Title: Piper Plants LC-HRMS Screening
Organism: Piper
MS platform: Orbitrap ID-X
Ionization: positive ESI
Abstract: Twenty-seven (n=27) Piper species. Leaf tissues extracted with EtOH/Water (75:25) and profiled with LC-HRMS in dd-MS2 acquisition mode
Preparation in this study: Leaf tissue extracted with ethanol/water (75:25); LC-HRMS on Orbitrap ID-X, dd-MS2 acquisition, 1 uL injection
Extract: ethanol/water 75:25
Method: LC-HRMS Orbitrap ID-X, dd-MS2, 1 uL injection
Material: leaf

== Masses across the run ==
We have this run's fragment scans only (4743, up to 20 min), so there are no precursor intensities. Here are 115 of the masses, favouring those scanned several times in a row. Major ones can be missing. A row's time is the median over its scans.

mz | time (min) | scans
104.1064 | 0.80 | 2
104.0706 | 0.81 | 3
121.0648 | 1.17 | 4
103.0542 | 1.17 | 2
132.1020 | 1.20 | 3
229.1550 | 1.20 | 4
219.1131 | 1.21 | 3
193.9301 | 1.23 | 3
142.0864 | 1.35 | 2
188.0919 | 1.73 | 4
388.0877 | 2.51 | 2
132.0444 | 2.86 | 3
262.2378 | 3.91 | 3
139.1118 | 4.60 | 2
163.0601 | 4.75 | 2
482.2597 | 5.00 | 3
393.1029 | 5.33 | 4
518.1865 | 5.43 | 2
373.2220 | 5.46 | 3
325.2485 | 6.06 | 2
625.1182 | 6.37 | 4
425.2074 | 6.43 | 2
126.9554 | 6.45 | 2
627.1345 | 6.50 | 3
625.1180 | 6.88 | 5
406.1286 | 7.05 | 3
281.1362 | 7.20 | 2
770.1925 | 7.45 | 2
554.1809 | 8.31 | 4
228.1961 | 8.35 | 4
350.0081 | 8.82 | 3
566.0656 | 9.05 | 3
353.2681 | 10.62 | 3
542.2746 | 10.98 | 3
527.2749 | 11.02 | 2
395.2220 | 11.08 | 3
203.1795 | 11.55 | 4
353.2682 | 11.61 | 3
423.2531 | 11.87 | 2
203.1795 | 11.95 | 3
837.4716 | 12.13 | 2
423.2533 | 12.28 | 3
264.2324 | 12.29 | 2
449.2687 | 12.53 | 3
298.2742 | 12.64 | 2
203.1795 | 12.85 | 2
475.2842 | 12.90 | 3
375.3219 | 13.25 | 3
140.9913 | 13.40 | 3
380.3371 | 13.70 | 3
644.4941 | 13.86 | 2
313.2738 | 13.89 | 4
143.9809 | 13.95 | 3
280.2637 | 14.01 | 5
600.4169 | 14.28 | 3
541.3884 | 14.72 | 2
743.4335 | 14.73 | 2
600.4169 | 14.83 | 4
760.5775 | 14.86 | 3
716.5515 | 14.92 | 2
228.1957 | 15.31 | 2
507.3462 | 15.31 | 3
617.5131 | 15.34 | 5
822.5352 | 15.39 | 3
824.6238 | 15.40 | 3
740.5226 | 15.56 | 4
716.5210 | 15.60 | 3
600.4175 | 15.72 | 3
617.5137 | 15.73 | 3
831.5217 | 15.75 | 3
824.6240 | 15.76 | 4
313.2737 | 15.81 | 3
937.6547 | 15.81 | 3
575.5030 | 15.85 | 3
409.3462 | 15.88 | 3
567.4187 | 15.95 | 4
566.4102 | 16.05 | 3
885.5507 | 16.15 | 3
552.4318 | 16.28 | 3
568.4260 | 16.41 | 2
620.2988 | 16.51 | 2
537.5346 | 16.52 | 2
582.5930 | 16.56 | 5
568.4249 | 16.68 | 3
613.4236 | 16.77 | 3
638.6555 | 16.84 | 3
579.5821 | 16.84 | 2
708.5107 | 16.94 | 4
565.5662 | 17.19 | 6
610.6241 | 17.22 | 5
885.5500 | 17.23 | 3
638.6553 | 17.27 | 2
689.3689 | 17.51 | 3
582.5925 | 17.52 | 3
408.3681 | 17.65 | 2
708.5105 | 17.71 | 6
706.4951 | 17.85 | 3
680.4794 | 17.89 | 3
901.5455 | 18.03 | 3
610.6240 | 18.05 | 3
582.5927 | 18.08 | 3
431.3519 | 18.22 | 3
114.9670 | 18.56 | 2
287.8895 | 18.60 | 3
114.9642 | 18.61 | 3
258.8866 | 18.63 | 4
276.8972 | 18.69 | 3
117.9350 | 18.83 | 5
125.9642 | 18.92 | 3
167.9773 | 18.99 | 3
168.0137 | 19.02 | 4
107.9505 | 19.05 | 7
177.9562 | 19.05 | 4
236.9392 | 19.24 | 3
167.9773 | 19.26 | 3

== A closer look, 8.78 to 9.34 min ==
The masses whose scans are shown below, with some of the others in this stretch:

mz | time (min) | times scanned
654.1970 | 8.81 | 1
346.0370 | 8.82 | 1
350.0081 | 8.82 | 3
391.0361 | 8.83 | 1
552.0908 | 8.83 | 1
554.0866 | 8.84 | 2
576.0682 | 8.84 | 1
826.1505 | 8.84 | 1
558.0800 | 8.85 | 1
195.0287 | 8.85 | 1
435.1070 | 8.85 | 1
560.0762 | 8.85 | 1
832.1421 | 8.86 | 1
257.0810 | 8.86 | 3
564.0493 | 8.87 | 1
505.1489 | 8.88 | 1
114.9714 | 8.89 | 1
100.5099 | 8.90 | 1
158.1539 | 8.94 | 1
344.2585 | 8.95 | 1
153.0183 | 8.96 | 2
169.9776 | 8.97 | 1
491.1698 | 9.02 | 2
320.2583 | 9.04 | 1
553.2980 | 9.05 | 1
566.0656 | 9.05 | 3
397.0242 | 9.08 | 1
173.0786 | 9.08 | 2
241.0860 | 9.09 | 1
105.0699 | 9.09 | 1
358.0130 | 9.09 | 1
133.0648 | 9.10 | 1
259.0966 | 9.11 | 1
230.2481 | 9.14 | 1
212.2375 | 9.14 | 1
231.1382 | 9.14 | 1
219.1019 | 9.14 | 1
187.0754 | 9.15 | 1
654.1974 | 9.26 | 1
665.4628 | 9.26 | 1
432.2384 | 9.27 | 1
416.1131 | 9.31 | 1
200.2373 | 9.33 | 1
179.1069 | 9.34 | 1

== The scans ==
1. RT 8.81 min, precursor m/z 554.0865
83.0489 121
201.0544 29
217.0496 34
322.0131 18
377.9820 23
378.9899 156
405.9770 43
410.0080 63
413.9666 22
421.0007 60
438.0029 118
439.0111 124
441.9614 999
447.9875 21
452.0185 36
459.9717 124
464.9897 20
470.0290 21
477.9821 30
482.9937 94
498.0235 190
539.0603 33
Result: Neutral losses: C4H8 to 498.0235. Low-mass fragments fit 83.0489 C5H7O+.

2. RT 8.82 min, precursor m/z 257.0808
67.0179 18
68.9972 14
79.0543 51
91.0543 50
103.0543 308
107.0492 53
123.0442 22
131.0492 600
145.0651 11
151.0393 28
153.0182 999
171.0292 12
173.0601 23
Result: Fragments: 153.0182 C7H5O4+, 131.0492 C9H7O+, 107.0492 C7H7O+, 103.0543 C8H7+. C15H12O4, seen as [M+H]+. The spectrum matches Pinocembrin, O=C1CC(c2ccccc2)Oc2cc(O)cc(O)c21 (MSI level 2).

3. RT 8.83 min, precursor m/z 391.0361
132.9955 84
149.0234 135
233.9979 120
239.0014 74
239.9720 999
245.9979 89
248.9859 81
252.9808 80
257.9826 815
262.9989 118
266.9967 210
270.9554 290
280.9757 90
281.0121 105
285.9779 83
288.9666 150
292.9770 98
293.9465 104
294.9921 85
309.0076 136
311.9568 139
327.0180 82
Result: Ranked ion formulas (unconfirmed): C14H16ClN2O7S+, score 0.11.

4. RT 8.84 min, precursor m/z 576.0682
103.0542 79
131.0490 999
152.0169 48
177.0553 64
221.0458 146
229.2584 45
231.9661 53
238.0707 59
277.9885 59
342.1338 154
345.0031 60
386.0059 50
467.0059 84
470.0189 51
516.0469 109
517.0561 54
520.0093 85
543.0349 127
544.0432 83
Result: Neutral losses: C2H4O2 to 516.0469. Low-mass fragments fit 103.0542 C8H7+.

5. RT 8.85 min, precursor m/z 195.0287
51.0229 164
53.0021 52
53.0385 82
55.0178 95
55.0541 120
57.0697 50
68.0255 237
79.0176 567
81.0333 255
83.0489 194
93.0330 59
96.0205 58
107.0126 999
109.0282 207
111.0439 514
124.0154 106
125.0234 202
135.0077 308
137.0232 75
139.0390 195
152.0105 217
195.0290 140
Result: Fragments: 139.0390 C7H7O3+, 125.0234 C6H5O3+, 111.0439 C6H7O2+, 109.0282 C6H5O2+, 81.0333 C5H5O+, 79.0176 C5H3O+. The ion is C9H7O5+. May be an in-source fragment. Confidence 1.00.

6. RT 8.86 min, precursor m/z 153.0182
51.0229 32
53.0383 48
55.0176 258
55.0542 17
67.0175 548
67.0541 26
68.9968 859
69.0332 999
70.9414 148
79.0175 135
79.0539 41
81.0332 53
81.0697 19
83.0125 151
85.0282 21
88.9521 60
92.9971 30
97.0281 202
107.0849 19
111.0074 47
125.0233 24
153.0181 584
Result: Fragment formulas: 69.0332 C4H5O+, 68.9968 C3HO2+, 67.0175 C4H3O+. The ion is C7H5O4+. Confidence 1.00.

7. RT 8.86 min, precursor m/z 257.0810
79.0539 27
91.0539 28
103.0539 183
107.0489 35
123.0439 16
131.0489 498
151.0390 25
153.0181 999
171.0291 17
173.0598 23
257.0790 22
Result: Assigned ions: 153.0181 C7H5O4+, 131.0489 C9H7O+, 107.0489 C7H7O+, 103.0539 C8H7+. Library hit: Pinocembrin; C15H12O4; [M+H]+; O=C1CC(c2ccccc2)Oc2cc(O)cc(O)c21.

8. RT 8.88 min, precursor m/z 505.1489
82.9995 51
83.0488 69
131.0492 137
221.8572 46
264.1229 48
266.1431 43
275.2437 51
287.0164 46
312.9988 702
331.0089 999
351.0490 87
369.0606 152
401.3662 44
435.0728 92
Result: Peaks explained: 435.0728 C14H9F2N10O5+, 351.0490 C10H5F2N10O3+, 83.0488 C5H7O+. Best formula C19H18F2N10O5 as [M+H]+; not identified further.

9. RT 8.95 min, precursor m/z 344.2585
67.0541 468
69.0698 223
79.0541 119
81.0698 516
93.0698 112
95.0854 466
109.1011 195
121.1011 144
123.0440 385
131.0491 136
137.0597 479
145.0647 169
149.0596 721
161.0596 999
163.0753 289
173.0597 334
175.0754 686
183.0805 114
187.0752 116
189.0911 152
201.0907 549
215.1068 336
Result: Peaks explained: 175.0754 C11H11O2+, 161.0596 C10H9O2+, 149.0596 C9H9O2+. The ion is C22H34NO2+. Confidence 1.00.

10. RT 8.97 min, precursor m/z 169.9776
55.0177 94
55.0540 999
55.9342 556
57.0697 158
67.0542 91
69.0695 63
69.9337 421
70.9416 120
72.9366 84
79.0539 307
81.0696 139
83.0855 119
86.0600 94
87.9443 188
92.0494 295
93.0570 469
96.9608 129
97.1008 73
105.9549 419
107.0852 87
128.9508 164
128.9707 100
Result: Not annotated.

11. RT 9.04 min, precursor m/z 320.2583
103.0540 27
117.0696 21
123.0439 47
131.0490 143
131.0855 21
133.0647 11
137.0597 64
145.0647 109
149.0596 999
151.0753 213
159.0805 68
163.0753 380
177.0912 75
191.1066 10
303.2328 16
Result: Assigned product ions: 163.0753 C10H11O2+, 151.0753 C9H11O2+, 149.0596 C9H9O2+, 131.0490 C9H7O+. The ion is C20H34NO2+. Confidence 1.00.

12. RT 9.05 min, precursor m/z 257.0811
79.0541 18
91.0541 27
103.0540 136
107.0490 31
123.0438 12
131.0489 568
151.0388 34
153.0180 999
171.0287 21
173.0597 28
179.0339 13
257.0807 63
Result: Assigned ions: 153.0180 C7H5O4+, 131.0489 C9H7O+, 103.0540 C8H7+. Neutral formula C15H12O4 ([M+H]+); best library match Pinocembrin, SMILES O=C1CC(c2ccccc2)Oc2cc(O)cc(O)c21.

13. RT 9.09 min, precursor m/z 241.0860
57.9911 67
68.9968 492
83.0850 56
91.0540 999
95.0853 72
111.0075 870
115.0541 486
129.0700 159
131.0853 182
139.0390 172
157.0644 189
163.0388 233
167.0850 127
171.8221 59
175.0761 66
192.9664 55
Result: Fragments: 111.0075 C5H3O3+, 91.0540 C7H7+, 68.9968 C3HO2+. Likely formula C15H12O3 ([M+H]+, ion C15H13O3+). Confidence 0.79.
Structure candidates for C15H12O3 [M+H]+, most likely first:
  O=c1cc(O)cc(C=CC=Cc2ccccc2)o1 (in silico), p=0.18
  2-phenyl-2H-chromene-5,7-diol, Oc1cc(O)c2c(c1)OC(c1ccccc1)C=C2, p=0.12
  none of these, p=0.70

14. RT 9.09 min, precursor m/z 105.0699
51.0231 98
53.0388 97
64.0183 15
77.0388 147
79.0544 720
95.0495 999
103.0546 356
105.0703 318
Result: Neutral losses: C2H4 to 77.0388. Assigned ions: 79.0544 C6H7+, 77.0388 C6H5+, 53.0388 C4H5+, 51.0231 C4H3+. The ion is C8H9+.

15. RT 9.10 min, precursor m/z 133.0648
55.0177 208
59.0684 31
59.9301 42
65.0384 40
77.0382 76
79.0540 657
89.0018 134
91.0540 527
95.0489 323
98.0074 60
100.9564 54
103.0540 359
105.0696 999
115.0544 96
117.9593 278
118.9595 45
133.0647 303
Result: Fragments: 105.0696 C8H9+, 103.0540 C8H7+, 95.0489 C6H7O+, 91.0540 C7H7+, 79.0540 C6H7+, 55.0177 C3H3O+. The ion is C9H9O+. Confidence 1.00.

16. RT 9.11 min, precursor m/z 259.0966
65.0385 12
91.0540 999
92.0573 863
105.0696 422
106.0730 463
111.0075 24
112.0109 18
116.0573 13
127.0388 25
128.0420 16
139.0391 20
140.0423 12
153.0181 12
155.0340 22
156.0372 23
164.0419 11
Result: Assigned ions: 105.0696 C8H9+, 91.0540 C7H7+. Tentatively 2',4',6'-Trihydroxydihydrochalcone, O=C(CCc1ccccc1)c1c(O)cc(O)cc1O (C15H14O4, [M+H]+). Confidence 0.52.
Structure candidates for C15H14O4 [M+H]+, most likely first:
  2',4',6'-Trihydroxydihydrochalcone, O=C(CCc1ccccc1)c1c(O)cc(O)cc1O, p=0.52
  none of these, p=0.48

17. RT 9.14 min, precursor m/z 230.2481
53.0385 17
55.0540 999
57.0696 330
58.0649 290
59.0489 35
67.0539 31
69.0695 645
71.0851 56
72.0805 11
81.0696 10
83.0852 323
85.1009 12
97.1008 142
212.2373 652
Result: Fragment formulas: 212.2373 C14H30N+, 69.0695 C5H9+, 57.0696 C4H9+, 55.0540 C4H7+. Likely formula C14H31NO ([M+H]+, ion C14H32NO+). Confidence 0.99.

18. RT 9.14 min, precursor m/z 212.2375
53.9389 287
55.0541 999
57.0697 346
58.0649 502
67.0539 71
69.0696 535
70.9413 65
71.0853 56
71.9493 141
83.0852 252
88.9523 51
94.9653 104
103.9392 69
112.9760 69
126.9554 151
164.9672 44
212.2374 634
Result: Comes out with scan 17, and together they fit one molecule, C14H31NO, as [M+H]+ there and [M+H-H2O]+ here. That would make the ion C14H30N+.

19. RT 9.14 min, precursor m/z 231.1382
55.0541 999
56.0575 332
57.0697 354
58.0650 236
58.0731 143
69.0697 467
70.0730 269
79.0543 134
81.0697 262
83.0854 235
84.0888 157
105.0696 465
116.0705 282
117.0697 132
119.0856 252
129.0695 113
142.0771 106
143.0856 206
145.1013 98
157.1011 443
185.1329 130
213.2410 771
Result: Peaks explained: 69.0697 C5H9+, 55.0541 C4H7+. The ion is C15H19O2+. Confidence 1.00.

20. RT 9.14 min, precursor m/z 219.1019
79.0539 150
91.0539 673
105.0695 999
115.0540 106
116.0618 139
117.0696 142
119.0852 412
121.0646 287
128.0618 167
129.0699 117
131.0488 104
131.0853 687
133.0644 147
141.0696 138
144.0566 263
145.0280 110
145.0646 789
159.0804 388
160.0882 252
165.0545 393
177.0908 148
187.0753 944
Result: Assigned ions: 187.0753 C12H11O2+, 145.0646 C10H9O+, 131.0853 C10H11+, 105.0695 C8H9+. The ion is C13H15O3+. Confidence 1.00.

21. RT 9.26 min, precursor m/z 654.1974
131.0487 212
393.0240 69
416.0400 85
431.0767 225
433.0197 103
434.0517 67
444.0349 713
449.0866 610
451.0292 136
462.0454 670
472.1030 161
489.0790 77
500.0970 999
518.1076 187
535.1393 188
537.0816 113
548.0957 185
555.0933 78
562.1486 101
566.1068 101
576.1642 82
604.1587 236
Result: Ranked ion formulas (unconfirmed): C36H32NO11+, score 0.55. If C36H32NO11+: assigned product ions: 604.1587 C35H26NO9+, 500.0970 C27H18NO9+, 462.0454 C23H12NO10+, 449.0866 C24H17O9+.

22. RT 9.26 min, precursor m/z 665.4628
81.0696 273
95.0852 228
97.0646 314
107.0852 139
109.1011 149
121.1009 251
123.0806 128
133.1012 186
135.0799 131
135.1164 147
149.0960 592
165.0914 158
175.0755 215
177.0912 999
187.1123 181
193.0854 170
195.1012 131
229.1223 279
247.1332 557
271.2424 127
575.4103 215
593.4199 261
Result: Tentative composition C38H65O9+. Confidence 0.57.

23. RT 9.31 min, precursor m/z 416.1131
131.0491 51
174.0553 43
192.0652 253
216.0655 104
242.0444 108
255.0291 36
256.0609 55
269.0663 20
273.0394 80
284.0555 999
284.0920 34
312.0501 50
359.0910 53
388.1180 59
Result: Peaks explained: 284.0555 C15H10NO5+, 242.0444 C13H8NO4+, 216.0655 C12H10NO3+, 192.0652 C10H10NO3+. Tentative composition C24H18NO6+. Confidence 0.61.

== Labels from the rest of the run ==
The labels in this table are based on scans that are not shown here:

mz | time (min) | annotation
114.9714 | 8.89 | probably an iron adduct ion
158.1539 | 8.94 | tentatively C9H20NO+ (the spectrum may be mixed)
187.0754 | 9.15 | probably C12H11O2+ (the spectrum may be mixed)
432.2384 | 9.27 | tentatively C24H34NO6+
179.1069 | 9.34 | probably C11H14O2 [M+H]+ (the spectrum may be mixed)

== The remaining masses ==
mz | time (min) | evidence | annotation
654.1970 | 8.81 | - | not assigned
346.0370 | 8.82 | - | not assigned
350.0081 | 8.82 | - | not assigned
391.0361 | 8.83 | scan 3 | not assigned
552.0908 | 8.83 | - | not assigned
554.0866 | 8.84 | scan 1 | not assigned
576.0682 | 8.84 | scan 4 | not assigned
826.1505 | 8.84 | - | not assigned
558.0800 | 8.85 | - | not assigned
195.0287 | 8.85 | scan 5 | C9H7O5+
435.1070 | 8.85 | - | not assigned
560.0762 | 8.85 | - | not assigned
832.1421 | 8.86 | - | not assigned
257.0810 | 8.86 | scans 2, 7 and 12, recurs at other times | putatively Pinocembrin, C15H12O4 [M+H]+ (perhaps background, or a peak's tail)
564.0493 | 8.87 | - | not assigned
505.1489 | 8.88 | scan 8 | probably C19H18F2N10O5 [M+H]+
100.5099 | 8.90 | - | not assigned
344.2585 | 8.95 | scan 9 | C22H34NO2+
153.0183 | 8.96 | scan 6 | C7H5O4+
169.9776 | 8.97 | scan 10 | not assigned
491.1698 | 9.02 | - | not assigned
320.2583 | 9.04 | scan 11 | C20H34NO2+
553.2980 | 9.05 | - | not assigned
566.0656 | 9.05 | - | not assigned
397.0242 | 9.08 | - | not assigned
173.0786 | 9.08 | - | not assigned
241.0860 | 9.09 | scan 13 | probably C15H12O3 [M+H]+
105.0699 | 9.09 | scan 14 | probably C8H9+
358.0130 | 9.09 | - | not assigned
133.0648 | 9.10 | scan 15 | C9H9O+
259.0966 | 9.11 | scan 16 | tentatively 2',4',6'-Trihydroxydihydrochalcone, C15H14O4 [M+H]+
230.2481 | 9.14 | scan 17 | probably C14H31NO [M+H]+
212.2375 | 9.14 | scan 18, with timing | probably [M+H-H2O]+ of the molecule that gives 230.2481 (C14H31NO)
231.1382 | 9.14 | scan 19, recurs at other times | C15H19O2+ (perhaps background, or a peak's tail)
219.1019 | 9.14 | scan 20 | C13H15O3+
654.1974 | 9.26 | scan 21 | not assigned
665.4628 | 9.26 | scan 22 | tentatively C38H65O9+
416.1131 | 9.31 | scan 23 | tentatively C24H18NO6+
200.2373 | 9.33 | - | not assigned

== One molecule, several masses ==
- At 9.14 min, 2 masses probably come from one molecule, C14H31NO: 230.2481 [M+H]+ and 212.2375 [M+H-H2O]+.